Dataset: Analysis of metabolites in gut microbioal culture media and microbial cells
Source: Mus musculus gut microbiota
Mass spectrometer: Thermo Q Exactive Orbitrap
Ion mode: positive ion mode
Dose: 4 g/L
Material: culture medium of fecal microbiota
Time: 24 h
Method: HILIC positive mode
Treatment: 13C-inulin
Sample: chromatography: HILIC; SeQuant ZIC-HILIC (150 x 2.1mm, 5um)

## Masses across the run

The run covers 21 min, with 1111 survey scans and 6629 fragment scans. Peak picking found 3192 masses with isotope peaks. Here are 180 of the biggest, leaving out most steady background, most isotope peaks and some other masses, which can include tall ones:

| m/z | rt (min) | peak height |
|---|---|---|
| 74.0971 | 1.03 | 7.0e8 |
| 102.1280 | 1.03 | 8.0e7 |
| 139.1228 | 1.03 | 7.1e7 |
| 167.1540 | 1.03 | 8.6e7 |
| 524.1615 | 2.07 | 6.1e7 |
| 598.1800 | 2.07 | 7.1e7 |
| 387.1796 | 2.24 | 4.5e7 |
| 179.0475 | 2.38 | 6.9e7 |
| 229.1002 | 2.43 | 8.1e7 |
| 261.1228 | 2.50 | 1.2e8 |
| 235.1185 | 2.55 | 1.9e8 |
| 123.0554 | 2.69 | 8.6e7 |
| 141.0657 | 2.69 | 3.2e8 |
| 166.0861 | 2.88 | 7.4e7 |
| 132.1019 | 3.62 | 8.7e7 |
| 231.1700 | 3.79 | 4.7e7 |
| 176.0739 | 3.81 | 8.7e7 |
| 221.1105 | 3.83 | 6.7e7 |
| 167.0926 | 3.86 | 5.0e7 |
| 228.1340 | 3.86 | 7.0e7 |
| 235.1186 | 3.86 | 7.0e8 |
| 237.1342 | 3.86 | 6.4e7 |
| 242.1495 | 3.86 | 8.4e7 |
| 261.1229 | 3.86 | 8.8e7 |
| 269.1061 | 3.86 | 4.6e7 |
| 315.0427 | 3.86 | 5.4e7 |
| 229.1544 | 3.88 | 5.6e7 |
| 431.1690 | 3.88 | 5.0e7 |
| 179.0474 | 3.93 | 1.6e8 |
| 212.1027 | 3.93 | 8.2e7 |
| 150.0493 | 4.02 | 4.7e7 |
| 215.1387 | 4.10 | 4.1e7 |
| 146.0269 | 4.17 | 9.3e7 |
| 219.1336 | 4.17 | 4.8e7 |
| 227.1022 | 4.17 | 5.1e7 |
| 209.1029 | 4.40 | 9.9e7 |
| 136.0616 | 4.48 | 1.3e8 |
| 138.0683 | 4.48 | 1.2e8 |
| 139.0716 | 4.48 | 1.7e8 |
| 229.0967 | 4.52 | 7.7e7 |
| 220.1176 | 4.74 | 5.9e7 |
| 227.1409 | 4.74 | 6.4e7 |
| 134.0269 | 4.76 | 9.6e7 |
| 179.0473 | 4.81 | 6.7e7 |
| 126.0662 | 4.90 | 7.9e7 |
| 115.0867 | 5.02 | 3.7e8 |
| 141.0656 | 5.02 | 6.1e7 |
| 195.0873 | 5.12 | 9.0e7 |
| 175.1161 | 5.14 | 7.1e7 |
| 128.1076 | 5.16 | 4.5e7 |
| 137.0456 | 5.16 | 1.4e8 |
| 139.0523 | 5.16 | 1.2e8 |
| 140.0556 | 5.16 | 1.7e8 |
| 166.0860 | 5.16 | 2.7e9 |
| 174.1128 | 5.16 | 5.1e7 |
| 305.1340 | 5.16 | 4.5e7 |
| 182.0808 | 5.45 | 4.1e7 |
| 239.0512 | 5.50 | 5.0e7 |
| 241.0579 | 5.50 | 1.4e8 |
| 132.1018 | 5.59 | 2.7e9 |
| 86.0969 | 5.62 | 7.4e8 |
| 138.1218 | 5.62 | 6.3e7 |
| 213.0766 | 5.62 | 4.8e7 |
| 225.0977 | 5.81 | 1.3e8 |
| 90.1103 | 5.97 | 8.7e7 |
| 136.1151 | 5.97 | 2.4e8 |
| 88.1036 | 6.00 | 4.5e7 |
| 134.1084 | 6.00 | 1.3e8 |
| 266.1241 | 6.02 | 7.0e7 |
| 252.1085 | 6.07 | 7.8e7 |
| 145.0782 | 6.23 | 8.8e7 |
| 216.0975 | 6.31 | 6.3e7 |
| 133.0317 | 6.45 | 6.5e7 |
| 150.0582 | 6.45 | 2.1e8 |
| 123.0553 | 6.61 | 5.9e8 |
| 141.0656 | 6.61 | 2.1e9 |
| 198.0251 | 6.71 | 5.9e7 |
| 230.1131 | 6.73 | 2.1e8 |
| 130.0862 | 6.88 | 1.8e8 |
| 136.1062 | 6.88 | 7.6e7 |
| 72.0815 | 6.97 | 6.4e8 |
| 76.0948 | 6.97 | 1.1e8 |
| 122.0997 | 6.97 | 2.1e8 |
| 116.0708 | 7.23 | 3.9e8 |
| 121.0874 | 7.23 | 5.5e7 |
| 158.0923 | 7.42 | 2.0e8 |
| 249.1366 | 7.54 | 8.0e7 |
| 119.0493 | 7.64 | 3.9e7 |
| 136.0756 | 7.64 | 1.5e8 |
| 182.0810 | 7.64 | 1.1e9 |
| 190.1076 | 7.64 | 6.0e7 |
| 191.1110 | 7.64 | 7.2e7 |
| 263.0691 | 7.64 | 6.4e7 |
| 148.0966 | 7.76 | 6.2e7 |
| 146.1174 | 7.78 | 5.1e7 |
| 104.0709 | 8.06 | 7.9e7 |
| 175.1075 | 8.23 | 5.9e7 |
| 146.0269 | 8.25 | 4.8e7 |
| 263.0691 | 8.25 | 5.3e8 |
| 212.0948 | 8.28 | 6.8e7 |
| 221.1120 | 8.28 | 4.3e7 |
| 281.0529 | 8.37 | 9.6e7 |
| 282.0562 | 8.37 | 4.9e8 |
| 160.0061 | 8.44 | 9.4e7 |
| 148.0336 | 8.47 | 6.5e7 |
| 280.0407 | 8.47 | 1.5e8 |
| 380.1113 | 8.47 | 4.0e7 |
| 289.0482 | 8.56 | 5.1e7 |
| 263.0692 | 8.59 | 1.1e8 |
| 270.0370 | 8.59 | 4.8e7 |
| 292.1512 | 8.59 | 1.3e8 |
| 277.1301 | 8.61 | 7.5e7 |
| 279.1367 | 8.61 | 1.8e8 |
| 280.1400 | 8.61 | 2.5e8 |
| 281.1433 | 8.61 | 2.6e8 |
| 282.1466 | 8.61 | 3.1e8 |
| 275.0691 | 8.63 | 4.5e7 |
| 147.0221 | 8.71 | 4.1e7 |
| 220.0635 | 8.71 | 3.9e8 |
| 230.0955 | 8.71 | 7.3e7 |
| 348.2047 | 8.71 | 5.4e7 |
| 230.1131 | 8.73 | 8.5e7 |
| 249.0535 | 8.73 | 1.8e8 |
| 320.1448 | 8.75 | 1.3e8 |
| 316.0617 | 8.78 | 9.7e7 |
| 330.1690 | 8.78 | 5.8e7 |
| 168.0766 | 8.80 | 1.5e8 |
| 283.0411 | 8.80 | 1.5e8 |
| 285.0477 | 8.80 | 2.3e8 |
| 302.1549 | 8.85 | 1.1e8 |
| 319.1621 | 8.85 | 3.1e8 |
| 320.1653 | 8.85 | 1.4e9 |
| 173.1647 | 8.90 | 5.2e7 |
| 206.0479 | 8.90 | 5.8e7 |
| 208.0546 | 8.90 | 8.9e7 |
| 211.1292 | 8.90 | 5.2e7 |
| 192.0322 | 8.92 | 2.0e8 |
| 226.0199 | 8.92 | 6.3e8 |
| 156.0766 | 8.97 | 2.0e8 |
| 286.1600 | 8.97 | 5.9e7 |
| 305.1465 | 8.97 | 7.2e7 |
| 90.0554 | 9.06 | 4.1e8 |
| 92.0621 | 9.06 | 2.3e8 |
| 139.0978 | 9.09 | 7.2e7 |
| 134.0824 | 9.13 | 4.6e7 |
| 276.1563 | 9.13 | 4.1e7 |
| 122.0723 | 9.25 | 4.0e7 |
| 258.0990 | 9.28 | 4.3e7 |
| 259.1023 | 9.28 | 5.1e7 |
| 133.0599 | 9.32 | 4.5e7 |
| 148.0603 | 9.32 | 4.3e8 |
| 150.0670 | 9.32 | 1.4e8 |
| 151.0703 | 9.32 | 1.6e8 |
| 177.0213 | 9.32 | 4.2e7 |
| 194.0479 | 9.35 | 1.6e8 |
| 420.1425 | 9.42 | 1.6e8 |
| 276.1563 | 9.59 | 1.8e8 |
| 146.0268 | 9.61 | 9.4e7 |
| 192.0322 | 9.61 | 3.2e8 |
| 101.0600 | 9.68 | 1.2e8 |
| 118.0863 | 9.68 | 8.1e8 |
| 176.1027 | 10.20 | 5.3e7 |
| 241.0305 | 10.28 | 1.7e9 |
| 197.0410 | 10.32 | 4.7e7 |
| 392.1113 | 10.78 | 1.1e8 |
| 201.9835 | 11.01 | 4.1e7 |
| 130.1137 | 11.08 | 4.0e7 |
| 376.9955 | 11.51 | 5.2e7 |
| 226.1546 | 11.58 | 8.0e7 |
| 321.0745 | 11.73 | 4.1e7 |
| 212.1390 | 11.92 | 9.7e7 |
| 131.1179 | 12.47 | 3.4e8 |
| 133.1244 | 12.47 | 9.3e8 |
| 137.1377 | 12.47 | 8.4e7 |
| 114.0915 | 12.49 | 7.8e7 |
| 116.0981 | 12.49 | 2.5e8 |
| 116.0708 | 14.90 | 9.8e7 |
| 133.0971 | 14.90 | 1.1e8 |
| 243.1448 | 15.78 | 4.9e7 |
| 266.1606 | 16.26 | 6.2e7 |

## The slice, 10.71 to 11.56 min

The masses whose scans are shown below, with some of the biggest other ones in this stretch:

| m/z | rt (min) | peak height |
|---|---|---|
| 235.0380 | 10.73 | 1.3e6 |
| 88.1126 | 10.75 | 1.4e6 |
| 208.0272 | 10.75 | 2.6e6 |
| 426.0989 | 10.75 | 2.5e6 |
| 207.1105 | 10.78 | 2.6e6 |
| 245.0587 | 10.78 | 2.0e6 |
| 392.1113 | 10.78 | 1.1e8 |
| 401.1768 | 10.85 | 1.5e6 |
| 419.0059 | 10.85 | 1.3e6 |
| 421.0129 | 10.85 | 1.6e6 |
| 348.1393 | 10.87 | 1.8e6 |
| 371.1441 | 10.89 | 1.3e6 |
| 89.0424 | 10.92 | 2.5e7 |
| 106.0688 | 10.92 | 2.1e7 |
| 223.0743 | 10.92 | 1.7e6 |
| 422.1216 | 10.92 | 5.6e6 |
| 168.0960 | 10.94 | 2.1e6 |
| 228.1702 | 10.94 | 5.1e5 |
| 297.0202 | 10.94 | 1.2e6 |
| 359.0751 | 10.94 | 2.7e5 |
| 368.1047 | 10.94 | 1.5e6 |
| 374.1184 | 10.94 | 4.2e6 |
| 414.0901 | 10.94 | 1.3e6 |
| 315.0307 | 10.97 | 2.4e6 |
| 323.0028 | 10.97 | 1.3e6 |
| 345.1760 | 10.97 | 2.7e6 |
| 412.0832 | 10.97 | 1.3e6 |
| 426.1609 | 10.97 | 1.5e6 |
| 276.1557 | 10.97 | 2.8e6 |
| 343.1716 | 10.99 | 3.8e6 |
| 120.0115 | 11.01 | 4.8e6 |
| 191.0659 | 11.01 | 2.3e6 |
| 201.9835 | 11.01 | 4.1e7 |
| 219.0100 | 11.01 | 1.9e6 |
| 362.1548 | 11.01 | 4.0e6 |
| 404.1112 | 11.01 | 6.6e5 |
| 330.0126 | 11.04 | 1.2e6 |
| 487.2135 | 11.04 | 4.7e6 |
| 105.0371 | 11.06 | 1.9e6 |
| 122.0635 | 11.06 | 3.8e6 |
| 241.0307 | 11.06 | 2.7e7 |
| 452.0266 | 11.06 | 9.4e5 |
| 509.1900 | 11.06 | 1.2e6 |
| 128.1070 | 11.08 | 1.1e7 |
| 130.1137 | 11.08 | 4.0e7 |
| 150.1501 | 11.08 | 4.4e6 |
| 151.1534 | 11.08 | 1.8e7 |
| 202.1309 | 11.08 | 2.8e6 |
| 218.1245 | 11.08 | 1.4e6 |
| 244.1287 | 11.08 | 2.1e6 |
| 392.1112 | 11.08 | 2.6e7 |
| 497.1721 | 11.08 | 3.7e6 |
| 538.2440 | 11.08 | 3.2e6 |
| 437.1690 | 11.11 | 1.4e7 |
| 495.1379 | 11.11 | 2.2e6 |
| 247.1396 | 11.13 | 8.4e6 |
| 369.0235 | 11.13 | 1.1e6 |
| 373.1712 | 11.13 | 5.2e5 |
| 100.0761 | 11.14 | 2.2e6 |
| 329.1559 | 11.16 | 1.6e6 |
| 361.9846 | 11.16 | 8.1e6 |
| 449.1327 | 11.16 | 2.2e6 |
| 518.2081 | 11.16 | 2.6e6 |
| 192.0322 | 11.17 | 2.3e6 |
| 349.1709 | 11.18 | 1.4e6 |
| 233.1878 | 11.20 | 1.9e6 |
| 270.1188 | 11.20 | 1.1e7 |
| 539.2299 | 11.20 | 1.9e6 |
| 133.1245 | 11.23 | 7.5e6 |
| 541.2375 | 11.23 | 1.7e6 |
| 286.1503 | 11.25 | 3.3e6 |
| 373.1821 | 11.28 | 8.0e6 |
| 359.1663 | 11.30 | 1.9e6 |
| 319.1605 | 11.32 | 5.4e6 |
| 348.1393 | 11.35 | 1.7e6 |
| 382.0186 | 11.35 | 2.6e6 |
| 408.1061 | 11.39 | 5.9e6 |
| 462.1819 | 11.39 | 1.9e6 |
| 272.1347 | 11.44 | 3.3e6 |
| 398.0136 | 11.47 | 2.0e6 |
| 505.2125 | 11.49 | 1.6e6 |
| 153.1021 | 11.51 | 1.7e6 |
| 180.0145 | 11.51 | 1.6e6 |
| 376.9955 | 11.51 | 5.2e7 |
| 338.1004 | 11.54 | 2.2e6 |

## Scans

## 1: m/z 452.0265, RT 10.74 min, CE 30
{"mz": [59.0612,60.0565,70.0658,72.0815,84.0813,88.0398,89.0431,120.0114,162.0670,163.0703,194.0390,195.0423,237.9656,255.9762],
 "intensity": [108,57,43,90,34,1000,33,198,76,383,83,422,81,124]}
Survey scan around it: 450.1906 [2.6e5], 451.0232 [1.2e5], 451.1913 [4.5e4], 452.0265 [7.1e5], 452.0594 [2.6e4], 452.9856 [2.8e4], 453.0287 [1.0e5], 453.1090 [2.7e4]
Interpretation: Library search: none. Formula: undetermined. Small ions: 88.0398 C3H6NO2+, 72.0815 C4H10N+.

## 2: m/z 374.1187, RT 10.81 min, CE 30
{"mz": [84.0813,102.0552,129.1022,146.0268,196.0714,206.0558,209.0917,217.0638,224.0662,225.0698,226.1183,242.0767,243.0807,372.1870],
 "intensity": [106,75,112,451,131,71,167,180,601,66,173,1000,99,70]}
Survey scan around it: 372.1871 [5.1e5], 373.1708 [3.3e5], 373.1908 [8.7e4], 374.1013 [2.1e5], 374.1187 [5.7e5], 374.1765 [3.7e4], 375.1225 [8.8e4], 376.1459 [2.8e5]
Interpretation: Likely formula C14H19N3O9 ([M+H]+, ion C14H20N3O9+).
Peak assignments:
  m/z 84.0813 C5H10N+
  m/z 102.0552 C4H8NO2+
  m/z 129.1022 C6H13N2O+
  m/z 196.0714 C8H10N3O3+
  m/z 206.0558 C9H8N3O3+
  m/z 209.0917 C10H13N2O3+
  m/z 224.0662 C9H10N3O4+
  m/z 226.1183 C10H16N3O3+
  m/z 242.0767 C9H12N3O5+

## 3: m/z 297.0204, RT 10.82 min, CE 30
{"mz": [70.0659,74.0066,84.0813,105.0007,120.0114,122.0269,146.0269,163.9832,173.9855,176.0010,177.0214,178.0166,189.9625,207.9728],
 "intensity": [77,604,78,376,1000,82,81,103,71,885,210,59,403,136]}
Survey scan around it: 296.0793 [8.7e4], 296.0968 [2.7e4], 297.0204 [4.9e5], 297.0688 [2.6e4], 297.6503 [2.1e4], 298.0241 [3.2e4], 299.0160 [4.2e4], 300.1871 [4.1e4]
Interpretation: Likely formula C8H12N2O6S2 ([M+H]+, ion C8H13N2O6S2+).
Peak assignments:
  m/z 70.0659 C4H8N+
  m/z 74.0066 C2H4NS+
  m/z 84.0813 C5H10N+
  m/z 105.0007 C3H5O2S+
  m/z 120.0114 C3H6NO2S+
  m/z 122.0269 C3H8NO2S+
  m/z 146.0269 C5H8NO2S+
  m/z 163.9832 C4H6NO2S2+
  m/z 173.9855 C5H4NO4S+
  m/z 176.0010 C5H6NO4S+
  m/z 177.0214 C6H9O4S+
  m/z 178.0166 C5H8NO4S+
  m/z 189.9625 C5H4NO3S2+
  m/z 207.9728 C5H6NO4S2+ (loss of C3H7NO2)

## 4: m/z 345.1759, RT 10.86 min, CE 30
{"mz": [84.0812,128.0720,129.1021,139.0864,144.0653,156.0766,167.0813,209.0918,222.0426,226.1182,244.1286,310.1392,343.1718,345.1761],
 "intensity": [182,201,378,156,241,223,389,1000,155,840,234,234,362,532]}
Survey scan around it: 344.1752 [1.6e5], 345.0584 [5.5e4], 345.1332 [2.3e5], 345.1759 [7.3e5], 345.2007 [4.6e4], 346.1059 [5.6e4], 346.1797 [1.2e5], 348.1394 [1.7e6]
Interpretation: The ion is C14H25N4O6+.
Peak assignments:
  m/z 84.0812 C5H10N+
  m/z 129.1021 C6H13N2O+
  m/z 139.0864 C7H11N2O+
  m/z 144.0653 C6H10NO3+
  m/z 156.0766 C6H10N3O2+
  m/z 167.0813 C8H11N2O2+
  m/z 209.0918 C10H13N2O3+
  m/z 226.1182 C10H16N3O3+
  m/z 244.1286 C10H18N3O4+
  m/z 310.1392 C14H20N3O5+ (loss of H2O + NH3)
  m/z 345.1761 precursor

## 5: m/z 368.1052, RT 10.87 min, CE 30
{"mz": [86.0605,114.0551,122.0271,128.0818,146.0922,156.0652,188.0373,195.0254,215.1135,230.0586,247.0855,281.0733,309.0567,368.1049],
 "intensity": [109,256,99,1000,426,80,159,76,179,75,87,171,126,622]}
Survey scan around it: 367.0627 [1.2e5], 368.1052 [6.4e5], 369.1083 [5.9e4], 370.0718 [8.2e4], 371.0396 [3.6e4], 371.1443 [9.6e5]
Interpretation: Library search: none. Candidate ion formulas, none certain: C11H22N5O5S2+, score 0.10. Small ions: 146.0922 C5H12N3O2+, 128.0818 C5H10N3O+, 114.0551 C5H8NO2+, 86.0605 C4H8NO+.

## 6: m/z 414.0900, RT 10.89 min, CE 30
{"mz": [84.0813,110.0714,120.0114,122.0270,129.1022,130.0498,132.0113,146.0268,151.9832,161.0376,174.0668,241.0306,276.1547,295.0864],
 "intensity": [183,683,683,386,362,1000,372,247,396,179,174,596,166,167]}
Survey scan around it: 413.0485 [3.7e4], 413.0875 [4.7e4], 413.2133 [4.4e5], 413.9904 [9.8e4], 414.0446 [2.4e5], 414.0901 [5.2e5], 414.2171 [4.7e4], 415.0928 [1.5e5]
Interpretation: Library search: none. Formula: undetermined. Small ions: 130.0498 C5H8NO3+, 129.1022 C6H13N2O+, 110.0714 C5H8N3+, 84.0813 C5H10N+. Commonly read as 110.0714 (histidine immonium), 84.0813 (lysine or pipecolate immonium), though other structures fit.

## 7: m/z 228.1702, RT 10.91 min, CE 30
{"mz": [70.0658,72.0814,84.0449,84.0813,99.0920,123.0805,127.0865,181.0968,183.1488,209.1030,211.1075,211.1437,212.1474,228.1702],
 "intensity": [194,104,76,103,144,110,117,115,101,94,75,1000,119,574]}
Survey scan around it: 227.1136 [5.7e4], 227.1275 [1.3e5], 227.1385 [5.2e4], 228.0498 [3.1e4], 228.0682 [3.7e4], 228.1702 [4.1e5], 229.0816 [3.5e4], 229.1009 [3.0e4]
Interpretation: Best ion formula, uncertain: C11H22N3O2+.
Peak assignments:
  m/z 70.0658 C4H8N+
  m/z 72.0814 C4H10N+
  m/z 84.0449 C4H6NO+
  m/z 84.0813 C5H10N+
  m/z 99.0920 C5H11N2+
  m/z 123.0805 C8H11O+
  m/z 127.0865 C6H11N2O+
  m/z 183.1488 C10H19N2O+ (loss of CH3NO)
  m/z 211.1437 C11H19N2O2+ (loss of NH3)
  m/z 228.1702 precursor

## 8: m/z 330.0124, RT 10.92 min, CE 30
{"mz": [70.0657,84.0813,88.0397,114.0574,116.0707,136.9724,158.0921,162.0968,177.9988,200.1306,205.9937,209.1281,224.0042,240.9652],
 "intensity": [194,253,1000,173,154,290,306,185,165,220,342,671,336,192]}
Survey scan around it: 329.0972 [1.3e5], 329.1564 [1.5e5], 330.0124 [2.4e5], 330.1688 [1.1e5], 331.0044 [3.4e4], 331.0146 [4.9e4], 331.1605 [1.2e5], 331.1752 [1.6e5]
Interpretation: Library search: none. Formula: undetermined. Small ions: 116.0707 C5H10NO2+, 88.0397 C3H6NO2+, 84.0813 C5H10N+, 70.0657 C4H8N+. Commonly read as 84.0813 (lysine or pipecolate immonium), 70.0657 (proline immonium), though other structures fit.

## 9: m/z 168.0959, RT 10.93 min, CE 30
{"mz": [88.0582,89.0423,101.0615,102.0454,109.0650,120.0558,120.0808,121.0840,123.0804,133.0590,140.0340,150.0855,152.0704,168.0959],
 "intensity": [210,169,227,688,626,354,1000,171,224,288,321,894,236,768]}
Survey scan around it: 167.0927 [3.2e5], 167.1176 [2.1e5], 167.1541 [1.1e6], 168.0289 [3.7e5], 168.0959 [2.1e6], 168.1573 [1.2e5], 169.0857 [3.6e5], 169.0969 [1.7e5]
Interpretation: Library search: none. Formula: undetermined. Losses from the precursor: H2O to 150.0855, H2O + NH3 to 133.0590.

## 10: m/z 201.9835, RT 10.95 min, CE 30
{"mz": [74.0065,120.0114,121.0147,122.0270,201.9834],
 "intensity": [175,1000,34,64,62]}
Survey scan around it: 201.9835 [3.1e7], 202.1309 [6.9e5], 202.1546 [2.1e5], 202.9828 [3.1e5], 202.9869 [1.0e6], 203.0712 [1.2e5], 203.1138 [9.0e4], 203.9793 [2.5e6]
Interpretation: Level 2: Cysteine-S-sulfate | C3H7NO5S2 | [M+H]+ | C(SS(=O)(=O)O)C(N)C(=O)O.
Peak assignments:
  m/z 74.0065 C2H4NS+
  m/z 120.0114 C3H6NO2S+ (loss of H2O3S)
  m/z 122.0270 C3H8NO2S+ (loss of SO3)
  m/z 201.9834 precursor

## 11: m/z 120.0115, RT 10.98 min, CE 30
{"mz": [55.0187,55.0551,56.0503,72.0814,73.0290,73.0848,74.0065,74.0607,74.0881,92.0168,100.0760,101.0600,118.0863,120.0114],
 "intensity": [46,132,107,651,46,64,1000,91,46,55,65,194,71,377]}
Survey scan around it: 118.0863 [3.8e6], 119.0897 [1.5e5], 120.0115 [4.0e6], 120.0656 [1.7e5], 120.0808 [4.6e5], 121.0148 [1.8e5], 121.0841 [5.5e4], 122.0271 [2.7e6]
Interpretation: Appears at about the same time as scan 10, which has this ion among its fragments, so it may be a piece formed before the scan. Going by this scan only: The ion is C3H6NO2S+. May be an in-source fragment.
Peak assignments:
  m/z 55.0187 C3H3O+ (loss of H3NOS)
  m/z 56.0503 C3H6N+ (loss of O2S)
  m/z 73.0290 C3H5O2+ (loss of HNS)
  m/z 74.0065 C2H4NS+ (loss of CH2O2)
  m/z 92.0168 C2H6NOS+ (loss of CO)
  m/z 120.0114 precursor

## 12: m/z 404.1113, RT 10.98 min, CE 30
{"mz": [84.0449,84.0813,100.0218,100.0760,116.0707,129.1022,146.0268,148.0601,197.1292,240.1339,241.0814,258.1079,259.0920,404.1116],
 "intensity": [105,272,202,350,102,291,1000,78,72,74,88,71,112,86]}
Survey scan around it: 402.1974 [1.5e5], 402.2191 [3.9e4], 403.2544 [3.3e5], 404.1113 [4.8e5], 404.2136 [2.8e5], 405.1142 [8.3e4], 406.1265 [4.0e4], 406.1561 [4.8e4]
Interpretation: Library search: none. Candidate ion formulas, none certain: C15H22N3O8S+, score 0.78. If right, neutral C15H21N3O8S, [M+H]+. Under C15H22N3O8S+: assigned product ions: 259.0920 C10H15N2O6+, 258.1079 C10H16N3O5+, 241.0814 C10H13N2O5+, 240.1339 C11H18N3O3+, 197.1292 C10H17N2O2+, 148.0601 C5H10NO4+, 146.0268 C5H8NO2S+, 129.1022 C6H13N2O+, 116.0707 C5H10NO2+, 100.0760 C5H10NO+, 100.0218 C4H6NS+, 84.0813 C5H10N+, 84.0449 C4H6NO+.

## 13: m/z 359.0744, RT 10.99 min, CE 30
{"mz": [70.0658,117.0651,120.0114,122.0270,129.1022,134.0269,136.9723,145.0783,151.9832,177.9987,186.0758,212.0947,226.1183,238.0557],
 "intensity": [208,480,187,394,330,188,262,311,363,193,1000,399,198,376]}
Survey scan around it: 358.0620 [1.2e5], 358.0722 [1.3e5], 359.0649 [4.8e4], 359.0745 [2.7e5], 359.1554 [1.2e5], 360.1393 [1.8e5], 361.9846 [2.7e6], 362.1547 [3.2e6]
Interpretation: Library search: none. Formula: undetermined. Small ions: 129.1022 C6H13N2O+, 70.0658 C4H8N+. Commonly read as 70.0658 (proline immonium), though other structures fit.

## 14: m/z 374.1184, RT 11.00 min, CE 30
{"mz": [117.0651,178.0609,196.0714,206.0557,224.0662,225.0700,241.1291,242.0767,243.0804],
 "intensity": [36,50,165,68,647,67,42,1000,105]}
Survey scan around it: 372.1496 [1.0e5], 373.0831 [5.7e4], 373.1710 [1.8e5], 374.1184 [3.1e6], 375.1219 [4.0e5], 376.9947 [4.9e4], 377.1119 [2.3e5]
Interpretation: Likely formula C14H19N3O9 ([M+H]+, ion C14H20N3O9+).
Possible structures for C14H19N3O9 [M+H]+ (probability):
  O=C(O)CCC(Nc1ccn(C2OC(CO)C(O)C2O)c(=O)n1)C(=O)O (in silico): 0.18
  something else: 0.82
Peak assignments:
  m/z 178.0609 C8H8N3O2+
  m/z 196.0714 C8H10N3O3+
  m/z 206.0557 C9H8N3O3+
  m/z 224.0662 C9H10N3O4+
  m/z 242.0767 C9H12N3O5+

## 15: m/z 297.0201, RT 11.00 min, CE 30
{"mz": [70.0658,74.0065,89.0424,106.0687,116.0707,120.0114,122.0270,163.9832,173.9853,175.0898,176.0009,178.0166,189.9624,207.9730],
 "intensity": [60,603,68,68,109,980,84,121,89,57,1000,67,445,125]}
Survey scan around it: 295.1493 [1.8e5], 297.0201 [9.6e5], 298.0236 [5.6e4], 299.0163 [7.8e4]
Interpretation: Likely formula C8H12N2O6S2 ([M+H]+, ion C8H13N2O6S2+).
Peak assignments:
  m/z 70.0658 C4H8N+
  m/z 74.0065 C2H4NS+
  m/z 89.0424 C4H9S+
  m/z 116.0707 C5H10NO2+
  m/z 120.0114 C3H6NO2S+
  m/z 122.0270 C3H8NO2S+
  m/z 163.9832 C4H6NO2S2+
  m/z 173.9853 C5H4NO4S+
  m/z 176.0009 C5H6NO4S+
  m/z 178.0166 C5H8NO4S+
  m/z 189.9624 C5H4NO3S2+
  m/z 207.9730 C5H6NO4S2+ (loss of C3H7NO2)

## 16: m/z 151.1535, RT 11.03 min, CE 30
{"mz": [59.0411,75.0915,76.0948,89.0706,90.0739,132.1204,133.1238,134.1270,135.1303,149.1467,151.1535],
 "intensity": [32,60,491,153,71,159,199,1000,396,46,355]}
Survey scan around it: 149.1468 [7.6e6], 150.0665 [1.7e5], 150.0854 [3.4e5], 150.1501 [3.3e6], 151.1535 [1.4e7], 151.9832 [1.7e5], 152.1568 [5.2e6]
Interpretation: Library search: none. Formula: undetermined. Losses from the precursor: NH3 to 134.1270. Small ions: 75.0915 C3H11N2+.

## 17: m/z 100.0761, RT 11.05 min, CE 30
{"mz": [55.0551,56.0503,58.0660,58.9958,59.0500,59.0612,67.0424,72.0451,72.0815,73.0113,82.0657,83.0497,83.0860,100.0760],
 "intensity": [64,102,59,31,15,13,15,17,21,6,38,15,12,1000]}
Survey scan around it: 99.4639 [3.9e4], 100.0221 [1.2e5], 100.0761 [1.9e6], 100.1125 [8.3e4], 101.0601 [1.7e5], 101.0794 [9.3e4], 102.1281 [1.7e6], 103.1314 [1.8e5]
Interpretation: Likely formula C5H9NO ([M+H]+, ion C5H10NO+).
Possible structures for C5H11NO2 [M+H-H2O]+ (probability):
  5-aminopentanoate, NCCCCC(=O)O: 0.11
  something else: 0.89
Peak assignments:
  m/z 55.0551 C4H7+ (loss of CH3NO)
  m/z 56.0503 C3H6N+ (loss of C2H4O)
  m/z 58.0660 C3H8N+ (loss of C2H2O)
  m/z 59.0500 C3H7O+ (loss of C2H3N)
  m/z 72.0451 C3H6NO+ (loss of C2H4)
  m/z 72.0815 C4H10N+ (loss of CO)
  m/z 82.0657 C5H8N+ (loss of H2O)
  m/z 83.0497 C5H7O+ (loss of NH3)
  m/z 100.0760 precursor

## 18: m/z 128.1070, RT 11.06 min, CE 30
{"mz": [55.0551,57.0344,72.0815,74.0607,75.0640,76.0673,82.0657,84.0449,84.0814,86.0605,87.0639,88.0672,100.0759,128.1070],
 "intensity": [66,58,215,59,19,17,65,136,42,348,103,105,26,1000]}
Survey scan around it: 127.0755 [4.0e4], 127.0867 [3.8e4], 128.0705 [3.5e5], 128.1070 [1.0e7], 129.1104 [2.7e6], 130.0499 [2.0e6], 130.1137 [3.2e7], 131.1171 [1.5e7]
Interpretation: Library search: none. Formula: undetermined. Losses from the precursor: C3H6 to 86.0605, C2H6O to 82.0657. Small ions: 100.0759 C5H10NO+, 86.0605 C4H8NO+, 84.0814 C5H10N+, 84.0449 C4H6NO+, 82.0657 C5H8N+, 74.0607 C3H8NO+, 72.0815 C4H10N+. Commonly read as 84.0449 (glutamate or glutamine fragment), though other structures fit.

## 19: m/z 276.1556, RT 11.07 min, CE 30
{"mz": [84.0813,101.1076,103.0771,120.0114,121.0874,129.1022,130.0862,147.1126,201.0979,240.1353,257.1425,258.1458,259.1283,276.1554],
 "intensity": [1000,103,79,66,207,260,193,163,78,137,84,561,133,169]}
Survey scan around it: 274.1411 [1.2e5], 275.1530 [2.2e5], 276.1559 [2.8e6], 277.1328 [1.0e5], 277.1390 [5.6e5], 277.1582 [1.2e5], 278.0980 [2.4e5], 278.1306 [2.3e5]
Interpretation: Likely formula C11H21N3O5 ([M+H]+, ion C11H22N3O5+). Class: Carboxylic acids and derivatives.
Possible structures for C11H21N3O5 [M+H]+ (probability):
  gamma-Glutamyllysine, NCCCCC(NC(=O)CCC(N)C(=O)O)C(=O)O: 0.18
  lysylglutamic acid, NCCCCC(N)C(=O)NC(CCC(=O)O)C(=O)O: 0.10
  something else: 0.72
Peak assignments:
  m/z 84.0813 C5H10N+
  m/z 101.1076 C5H13N2+
  m/z 129.1022 C6H13N2O+
  m/z 130.0862 C6H12NO2+
  m/z 147.1126 C6H15N2O2+
  m/z 240.1353 C11H18N3O3+ (loss of 2 H2O)
  m/z 258.1458 C11H20N3O4+ (loss of H2O)
  m/z 259.1283 C11H19N2O5+ (loss of NH3)
  m/z 276.1554 precursor

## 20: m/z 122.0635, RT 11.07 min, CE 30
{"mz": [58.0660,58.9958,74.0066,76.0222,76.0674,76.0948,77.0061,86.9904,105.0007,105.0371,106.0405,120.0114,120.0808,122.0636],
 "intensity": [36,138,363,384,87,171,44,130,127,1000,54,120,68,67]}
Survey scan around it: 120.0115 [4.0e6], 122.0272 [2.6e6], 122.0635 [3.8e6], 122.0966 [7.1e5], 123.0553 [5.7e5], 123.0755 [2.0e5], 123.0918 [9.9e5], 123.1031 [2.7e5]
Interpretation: Likely formula C4H11NOS ([M+H]+, ion C4H12NOS+). This scan alone may not settle the call.
Possible structures for C4H11NOS [M+H]+ (probability):
  3-methylsulfinylpropan-1-amine, C[S+]([O-])CCCN: 0.10
  something else: 0.90
Peak assignments:
  m/z 58.9958 C2H3S+
  m/z 74.0066 C2H4NS+
  m/z 76.0222 C2H6NS+ (loss of C2H6O)
  m/z 77.0061 C2H5OS+ (loss of C2H7N)
  m/z 105.0371 C4H9OS+ (loss of NH3)
  m/z 122.0636 precursor

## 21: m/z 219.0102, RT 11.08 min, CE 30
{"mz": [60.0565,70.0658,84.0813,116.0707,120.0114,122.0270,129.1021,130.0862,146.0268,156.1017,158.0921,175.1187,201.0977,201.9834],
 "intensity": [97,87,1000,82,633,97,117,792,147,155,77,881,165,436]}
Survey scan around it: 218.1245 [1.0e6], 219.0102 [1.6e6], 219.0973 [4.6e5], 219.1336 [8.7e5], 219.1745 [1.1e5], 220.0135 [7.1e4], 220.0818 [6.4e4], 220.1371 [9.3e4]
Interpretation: Appears at about the same time as scan 10, and together they fit one molecule, C3H7NO5S2, as [M+H]+ there and [M+NH4]+ here. That would make the ion C3H11N2O5S2+.

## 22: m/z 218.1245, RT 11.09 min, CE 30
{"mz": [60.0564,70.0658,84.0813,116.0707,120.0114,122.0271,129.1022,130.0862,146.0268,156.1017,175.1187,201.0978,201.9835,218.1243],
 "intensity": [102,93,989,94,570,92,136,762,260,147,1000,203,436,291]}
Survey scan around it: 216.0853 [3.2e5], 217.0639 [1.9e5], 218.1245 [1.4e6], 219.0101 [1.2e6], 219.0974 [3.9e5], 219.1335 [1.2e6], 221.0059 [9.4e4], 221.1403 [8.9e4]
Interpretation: Likely formula C7H15N5O3 ([M+H]+, ion C7H16N5O3+).
Peak assignments:
  m/z 70.0658 C4H8N+
  m/z 84.0813 C5H10N+
  m/z 116.0707 C5H10NO2+
  m/z 129.1022 C6H13N2O+ (loss of CH3N3O2)
  m/z 175.1187 C6H15N4O2+ (loss of HNCO)
  m/z 201.0978 C7H13N4O3+ (loss of NH3)
  m/z 218.1243 precursor

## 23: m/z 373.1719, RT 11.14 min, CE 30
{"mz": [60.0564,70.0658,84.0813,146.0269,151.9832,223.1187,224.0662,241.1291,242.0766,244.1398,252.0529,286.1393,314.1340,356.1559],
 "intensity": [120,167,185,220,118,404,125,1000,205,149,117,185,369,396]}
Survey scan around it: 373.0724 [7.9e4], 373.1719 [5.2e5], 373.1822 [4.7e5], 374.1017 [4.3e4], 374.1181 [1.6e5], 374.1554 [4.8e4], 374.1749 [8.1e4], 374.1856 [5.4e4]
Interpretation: Likely formula C15H24N4O7 ([M+H]+, ion C15H25N4O7+).
Peak assignments:
  m/z 70.0658 C4H8N+
  m/z 84.0813 C5H10N+
  m/z 151.9832 C2H2NO7+
  m/z 224.0662 C9H10N3O4+
  m/z 241.1291 C10H17N4O3+
  m/z 242.0766 C9H12N3O5+
  m/z 286.1393 C12H20N3O5+ (loss of C3H5NO2)
  m/z 314.1340 C13H20N3O6+ (loss of C2H5NO)

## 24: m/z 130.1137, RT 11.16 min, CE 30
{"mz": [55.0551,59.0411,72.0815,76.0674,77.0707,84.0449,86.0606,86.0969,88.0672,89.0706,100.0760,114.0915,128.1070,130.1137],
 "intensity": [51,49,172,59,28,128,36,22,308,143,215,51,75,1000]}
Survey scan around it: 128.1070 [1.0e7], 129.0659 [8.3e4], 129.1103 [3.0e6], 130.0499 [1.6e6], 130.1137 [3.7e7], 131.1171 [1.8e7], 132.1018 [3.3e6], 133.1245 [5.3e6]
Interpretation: The ion is C7H14NO+. The selected precursor is its M+2 isotope peak.

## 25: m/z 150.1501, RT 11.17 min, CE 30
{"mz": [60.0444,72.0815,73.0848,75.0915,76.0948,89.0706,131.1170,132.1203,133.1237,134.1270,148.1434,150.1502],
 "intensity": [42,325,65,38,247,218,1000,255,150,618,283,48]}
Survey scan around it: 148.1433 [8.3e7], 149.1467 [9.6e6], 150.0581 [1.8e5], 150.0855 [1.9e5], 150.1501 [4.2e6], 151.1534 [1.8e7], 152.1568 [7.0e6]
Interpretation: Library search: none. Formula: undetermined. Losses from the precursor: NH3 to 133.1237.

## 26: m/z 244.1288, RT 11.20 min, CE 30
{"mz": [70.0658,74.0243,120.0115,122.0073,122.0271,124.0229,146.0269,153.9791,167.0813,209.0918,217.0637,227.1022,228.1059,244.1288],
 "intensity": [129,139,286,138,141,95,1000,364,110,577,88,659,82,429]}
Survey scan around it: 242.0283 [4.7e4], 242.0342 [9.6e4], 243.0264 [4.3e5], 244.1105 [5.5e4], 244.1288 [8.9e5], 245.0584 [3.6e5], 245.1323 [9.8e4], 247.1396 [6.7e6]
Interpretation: The ion is C10H18N3O4+. Another ion of the same compound would help confirm this.

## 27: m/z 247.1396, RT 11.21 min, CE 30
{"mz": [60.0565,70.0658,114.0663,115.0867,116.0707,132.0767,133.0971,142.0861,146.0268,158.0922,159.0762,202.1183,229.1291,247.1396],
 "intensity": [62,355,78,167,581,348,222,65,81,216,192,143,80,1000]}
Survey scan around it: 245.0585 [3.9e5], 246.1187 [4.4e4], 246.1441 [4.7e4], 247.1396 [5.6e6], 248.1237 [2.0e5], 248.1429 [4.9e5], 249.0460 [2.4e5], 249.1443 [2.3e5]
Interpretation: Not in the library, but it fragments like Targinine (CNC(=N)NCCCC(N)C(=O)O) offset by +58.0055 = +C2H2O2. Ion C9H19N4O4+, neutral C9H18N4O4. The scaffold is a hypothesis.
Peak assignments:
  m/z 70.0658 C4H8N+
  m/z 115.0867 C5H11N2O+
  m/z 116.0707 C5H10NO2+
  m/z 132.0767 C4H10N3O2+
  m/z 133.0971 C5H13N2O2+
  m/z 158.0922 C6H12N3O2+ (loss of C3H7NO2)
  m/z 202.1183 C8H16N3O3+ (loss of CH3NO)
  m/z 229.1291 C9H17N4O3+ (loss of H2O)
  m/z 247.1396 precursor

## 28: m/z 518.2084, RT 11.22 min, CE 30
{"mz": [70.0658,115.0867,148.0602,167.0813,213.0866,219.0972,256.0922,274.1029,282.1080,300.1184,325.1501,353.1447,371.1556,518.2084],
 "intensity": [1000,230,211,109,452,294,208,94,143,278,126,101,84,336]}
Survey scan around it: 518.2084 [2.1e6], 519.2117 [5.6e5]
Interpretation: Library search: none. Candidate ion formulas, none certain: C20H32N5O11+, score 0.46. Small ions: 115.0867 C5H11N2O+, 70.0658 C4H8N+. Commonly read as 70.0658 (proline immonium), though other structures fit.

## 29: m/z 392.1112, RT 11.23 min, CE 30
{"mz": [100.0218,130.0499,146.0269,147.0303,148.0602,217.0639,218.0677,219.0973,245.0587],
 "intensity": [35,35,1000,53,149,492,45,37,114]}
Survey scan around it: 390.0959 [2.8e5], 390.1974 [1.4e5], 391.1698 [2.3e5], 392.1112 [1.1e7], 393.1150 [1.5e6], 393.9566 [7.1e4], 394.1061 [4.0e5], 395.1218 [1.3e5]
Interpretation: Likely formula C14H21N3O8S ([M+H]+, ion C14H22N3O8S+). Class: Carboxylic acids and derivatives.
Peak assignments:
  m/z 146.0269 C5H8NO2S+
  m/z 148.0602 C5H10NO4+
  m/z 217.0639 C8H13N2O3S+
  m/z 245.0587 C9H13N2O4S+

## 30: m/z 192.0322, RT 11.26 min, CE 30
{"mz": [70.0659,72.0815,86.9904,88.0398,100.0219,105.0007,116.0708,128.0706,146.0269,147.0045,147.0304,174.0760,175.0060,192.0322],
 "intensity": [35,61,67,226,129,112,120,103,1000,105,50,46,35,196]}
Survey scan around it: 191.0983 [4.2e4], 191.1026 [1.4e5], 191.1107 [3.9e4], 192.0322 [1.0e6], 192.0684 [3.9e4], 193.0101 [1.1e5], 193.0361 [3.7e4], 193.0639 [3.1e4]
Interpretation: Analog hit: a known compound | CC(NC(CS)C(=O)O)C(=O)O | [M+H]+ | delta -2.0157 | -H2. Ion C6H10NO4S+, neutral C6H9NO4S. The scaffold is a hypothesis.
Peak assignments:
  m/z 86.9904 C3H3OS+
  m/z 88.0398 C3H6NO2+
  m/z 100.0219 C4H6NS+ (loss of C2H4O4)
  m/z 105.0007 C3H5O2S+ (loss of C3H5NO2)
  m/z 146.0269 C5H8NO2S+ (loss of CH2O2)
  m/z 192.0322 precursor

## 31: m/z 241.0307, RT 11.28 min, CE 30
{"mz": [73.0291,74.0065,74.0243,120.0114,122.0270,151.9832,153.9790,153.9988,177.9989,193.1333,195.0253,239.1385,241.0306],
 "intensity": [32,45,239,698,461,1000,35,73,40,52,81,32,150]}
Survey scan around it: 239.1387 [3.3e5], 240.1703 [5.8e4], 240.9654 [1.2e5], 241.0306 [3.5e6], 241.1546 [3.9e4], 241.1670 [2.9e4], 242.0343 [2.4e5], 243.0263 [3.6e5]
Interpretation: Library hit: Cystine; C6H12N2O4S2; [M+H]+; NC(CSSCC(N)C(=O)O)C(=O)O.
Peak assignments:
  m/z 74.0065 C2H4NS+
  m/z 74.0243 C2H4NO2+
  m/z 120.0114 C3H6NO2S+
  m/z 122.0270 C3H8NO2S+
  m/z 151.9832 C3H6NO2S2+ (loss of C3H7NO2)
  m/z 153.9988 C3H8NO2S2+ (loss of C3H5NO2)
  m/z 177.9989 C5H8NO2S2+ (loss of CH5NO2)
  m/z 195.0253 C5H11N2O2S2+ (loss of CH2O2)
  m/z 241.0306 precursor

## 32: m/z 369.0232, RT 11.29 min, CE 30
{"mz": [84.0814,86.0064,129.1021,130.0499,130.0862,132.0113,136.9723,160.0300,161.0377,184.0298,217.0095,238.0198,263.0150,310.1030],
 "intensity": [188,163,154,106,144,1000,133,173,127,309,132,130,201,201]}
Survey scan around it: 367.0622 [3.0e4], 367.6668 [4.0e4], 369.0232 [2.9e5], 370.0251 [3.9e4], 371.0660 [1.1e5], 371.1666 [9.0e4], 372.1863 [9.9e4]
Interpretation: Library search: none. Candidate ion formulas, none certain: C10H13N2O11S+, score 0.24. Small ions: 130.0862 C6H12NO2+, 130.0499 C5H8NO3+, 129.1021 C6H13N2O+, 84.0814 C5H10N+. Commonly read as 84.0814 (lysine or pipecolate immonium), though other structures fit.

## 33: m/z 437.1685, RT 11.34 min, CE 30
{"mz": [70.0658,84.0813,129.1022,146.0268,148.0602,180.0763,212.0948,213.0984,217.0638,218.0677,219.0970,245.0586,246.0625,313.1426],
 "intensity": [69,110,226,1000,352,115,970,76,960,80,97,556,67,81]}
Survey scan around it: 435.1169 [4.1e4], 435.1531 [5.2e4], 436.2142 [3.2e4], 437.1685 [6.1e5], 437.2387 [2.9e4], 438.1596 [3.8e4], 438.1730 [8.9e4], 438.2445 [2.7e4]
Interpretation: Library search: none. Formula: undetermined. Small ions: 129.1022 C6H13N2O+, 84.0813 C5H10N+, 70.0658 C4H8N+.

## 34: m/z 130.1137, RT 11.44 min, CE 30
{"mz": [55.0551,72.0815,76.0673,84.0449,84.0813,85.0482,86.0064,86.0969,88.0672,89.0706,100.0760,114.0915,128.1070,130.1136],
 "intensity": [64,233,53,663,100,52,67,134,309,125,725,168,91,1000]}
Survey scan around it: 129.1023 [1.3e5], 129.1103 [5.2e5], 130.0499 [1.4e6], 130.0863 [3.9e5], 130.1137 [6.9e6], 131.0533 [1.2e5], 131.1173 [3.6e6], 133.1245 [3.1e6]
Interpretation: Best ion formula, uncertain: C7H14NO+. The selected precursor is its M+2 isotope peak.

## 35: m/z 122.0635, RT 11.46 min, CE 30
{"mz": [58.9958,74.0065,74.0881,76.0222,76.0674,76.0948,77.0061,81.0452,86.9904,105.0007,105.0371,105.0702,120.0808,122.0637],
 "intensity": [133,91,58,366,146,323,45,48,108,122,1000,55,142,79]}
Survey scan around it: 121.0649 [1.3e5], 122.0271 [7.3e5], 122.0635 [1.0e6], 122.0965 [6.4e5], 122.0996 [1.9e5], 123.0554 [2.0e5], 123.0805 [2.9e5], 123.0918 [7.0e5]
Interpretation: Likely formula C4H11NOS ([M+H]+, ion C4H12NOS+). This scan alone may not settle the call. The spectrum may be mixed.
Possible structures for C4H11NOS [M+H]+ (probability):
  3-methylsulfinylpropan-1-amine, C[S+]([O-])CCCN: 0.10
  something else: 0.90
Peak assignments:
  m/z 58.9958 C2H3S+
  m/z 74.0065 C2H4NS+
  m/z 76.0222 C2H6NS+ (loss of C2H6O)
  m/z 77.0061 C2H5OS+ (loss of C2H7N)
  m/z 105.0371 C4H9OS+ (loss of NH3)
  m/z 122.0637 precursor

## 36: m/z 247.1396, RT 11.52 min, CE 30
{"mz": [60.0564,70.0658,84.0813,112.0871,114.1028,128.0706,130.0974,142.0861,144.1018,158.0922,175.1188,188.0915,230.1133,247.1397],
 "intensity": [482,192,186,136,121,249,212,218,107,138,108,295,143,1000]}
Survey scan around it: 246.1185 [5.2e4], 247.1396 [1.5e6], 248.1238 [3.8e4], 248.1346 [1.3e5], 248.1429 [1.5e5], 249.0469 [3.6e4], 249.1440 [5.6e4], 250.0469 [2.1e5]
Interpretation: Likely formula C9H18N4O4 ([M+H]+, ion C9H19N4O4+). Class: Carboxylic acids and derivatives.
Peak assignments:
  m/z 70.0658 C4H8N+
  m/z 84.0813 C5H10N+
  m/z 112.0871 C5H10N3+
  m/z 114.1028 C5H12N3+
  m/z 128.0706 C6H10NO2+
  m/z 130.0974 C5H12N3O+
  m/z 142.0861 C7H12NO2+
  m/z 144.1018 C7H14NO2+
  m/z 158.0922 C6H12N3O2+ (loss of C3H7NO2)
  m/z 175.1188 C6H15N4O2+ (loss of C3H4O2)
  m/z 188.0915 C8H14NO4+ (loss of CH5N3)
  m/z 230.1133 C9H16N3O4+ (loss of NH3)
  m/z 247.1397 precursor

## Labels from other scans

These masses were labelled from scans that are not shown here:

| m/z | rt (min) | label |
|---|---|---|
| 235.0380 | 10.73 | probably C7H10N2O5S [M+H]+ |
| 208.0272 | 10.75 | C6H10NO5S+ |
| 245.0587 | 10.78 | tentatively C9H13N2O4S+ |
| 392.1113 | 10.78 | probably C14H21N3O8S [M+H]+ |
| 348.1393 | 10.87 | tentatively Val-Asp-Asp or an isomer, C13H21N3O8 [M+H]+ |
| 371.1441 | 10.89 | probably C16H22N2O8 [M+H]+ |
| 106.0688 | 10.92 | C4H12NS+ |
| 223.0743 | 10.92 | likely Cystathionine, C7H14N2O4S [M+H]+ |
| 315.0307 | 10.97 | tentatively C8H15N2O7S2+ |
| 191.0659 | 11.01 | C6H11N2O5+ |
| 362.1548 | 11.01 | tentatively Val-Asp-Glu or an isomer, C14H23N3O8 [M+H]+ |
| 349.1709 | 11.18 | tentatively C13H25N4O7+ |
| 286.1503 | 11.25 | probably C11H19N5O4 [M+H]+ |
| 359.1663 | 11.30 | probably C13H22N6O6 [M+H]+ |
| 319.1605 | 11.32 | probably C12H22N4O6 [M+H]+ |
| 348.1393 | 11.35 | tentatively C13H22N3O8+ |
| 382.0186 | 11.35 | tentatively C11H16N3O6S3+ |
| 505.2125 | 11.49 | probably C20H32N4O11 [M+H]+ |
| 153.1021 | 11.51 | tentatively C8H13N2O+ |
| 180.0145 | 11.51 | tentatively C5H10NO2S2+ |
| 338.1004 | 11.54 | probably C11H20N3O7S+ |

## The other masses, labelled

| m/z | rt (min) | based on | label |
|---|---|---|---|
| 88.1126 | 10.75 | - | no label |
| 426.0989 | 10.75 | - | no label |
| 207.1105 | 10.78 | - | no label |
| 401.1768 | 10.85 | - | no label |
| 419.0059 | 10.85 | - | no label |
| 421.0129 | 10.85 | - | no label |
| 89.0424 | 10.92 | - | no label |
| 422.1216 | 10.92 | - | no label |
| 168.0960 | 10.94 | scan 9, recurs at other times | no label (perhaps background, or a peak's tail) |
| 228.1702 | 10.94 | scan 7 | tentatively C11H22N3O2+ |
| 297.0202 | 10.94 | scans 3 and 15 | probably C8H12N2O6S2 [M+H]+ |
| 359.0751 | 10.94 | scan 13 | no label |
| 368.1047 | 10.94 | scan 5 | no label |
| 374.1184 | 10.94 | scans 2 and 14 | probably C14H19N3O9 [M+H]+ |
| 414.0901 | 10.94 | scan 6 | no label |
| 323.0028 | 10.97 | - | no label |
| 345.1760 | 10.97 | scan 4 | C14H25N4O6+ |
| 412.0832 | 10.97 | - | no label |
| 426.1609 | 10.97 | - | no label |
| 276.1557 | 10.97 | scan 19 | probably C11H21N3O5 [M+H]+ |
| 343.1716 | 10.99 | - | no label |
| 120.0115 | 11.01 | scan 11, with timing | C3H6NO2S+, probably an in-source fragment of the molecule that gives 201.9835 (putatively Cysteine-S-sulfate) |
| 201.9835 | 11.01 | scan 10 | putatively Cysteine-S-sulfate, C3H7NO5S2 [M+H]+ |
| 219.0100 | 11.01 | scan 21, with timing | probably [M+NH4]+ of the molecule that gives 201.9835 (putatively Cysteine-S-sulfate) |
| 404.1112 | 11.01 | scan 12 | no label |
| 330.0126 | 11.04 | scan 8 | no label |
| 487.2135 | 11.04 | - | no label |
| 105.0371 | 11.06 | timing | probably [M+H-NH3]+ of the molecule that gives 122.0635 (C4H11NOS) |
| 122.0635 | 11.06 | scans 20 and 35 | probably C4H11NOS [M+H]+ |
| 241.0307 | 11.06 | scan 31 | putatively Cystine, C6H12N2O4S2 [M+H]+ |
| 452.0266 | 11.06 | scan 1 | no label |
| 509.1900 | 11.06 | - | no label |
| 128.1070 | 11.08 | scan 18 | no label |
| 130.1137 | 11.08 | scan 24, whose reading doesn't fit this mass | no label |
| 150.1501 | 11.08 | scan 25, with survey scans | probably an isotope peak of 148.1433 |
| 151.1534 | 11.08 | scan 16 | no label |
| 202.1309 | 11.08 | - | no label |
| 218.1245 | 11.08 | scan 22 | probably C7H15N5O3 [M+H]+ |
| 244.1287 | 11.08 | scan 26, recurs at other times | probably C10H18N3O4+ (perhaps background, or a peak's tail) |
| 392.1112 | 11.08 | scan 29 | probably C14H21N3O8S [M+H]+ |
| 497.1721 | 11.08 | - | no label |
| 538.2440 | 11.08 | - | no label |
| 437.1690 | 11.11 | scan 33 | no label |
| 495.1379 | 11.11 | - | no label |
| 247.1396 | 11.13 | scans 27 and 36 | probably C9H18N4O4 [M+H]+ |
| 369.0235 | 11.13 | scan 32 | no label |
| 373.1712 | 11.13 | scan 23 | probably C15H24N4O7 [M+H]+ |
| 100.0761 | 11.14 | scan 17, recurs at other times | probably C5H9NO [M+H]+ (perhaps background, or a peak's tail) |
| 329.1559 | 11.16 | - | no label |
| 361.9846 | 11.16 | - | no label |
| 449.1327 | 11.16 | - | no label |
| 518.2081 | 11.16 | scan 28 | no label |
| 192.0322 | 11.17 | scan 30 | probably C6H9NO4S [M+H]+ |
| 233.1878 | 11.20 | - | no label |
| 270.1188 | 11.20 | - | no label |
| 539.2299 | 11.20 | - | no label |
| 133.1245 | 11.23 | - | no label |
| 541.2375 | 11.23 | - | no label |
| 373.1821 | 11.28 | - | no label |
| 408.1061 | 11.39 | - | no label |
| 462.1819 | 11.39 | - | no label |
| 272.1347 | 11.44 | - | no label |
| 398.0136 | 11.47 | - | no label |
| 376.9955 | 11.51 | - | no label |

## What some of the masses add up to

- At 11.01 min, 3 masses probably come from one molecule, putatively Cysteine-S-sulfate (C3H7NO5S2): 201.9835 [M+H]+, 219.0100 [M+NH4]+ and 120.0115 fragment.
- At 11.06 min, 2 masses probably come from one molecule, C4H11NOS: 122.0635 [M+H]+ and 105.0371 [M+H-NH3]+.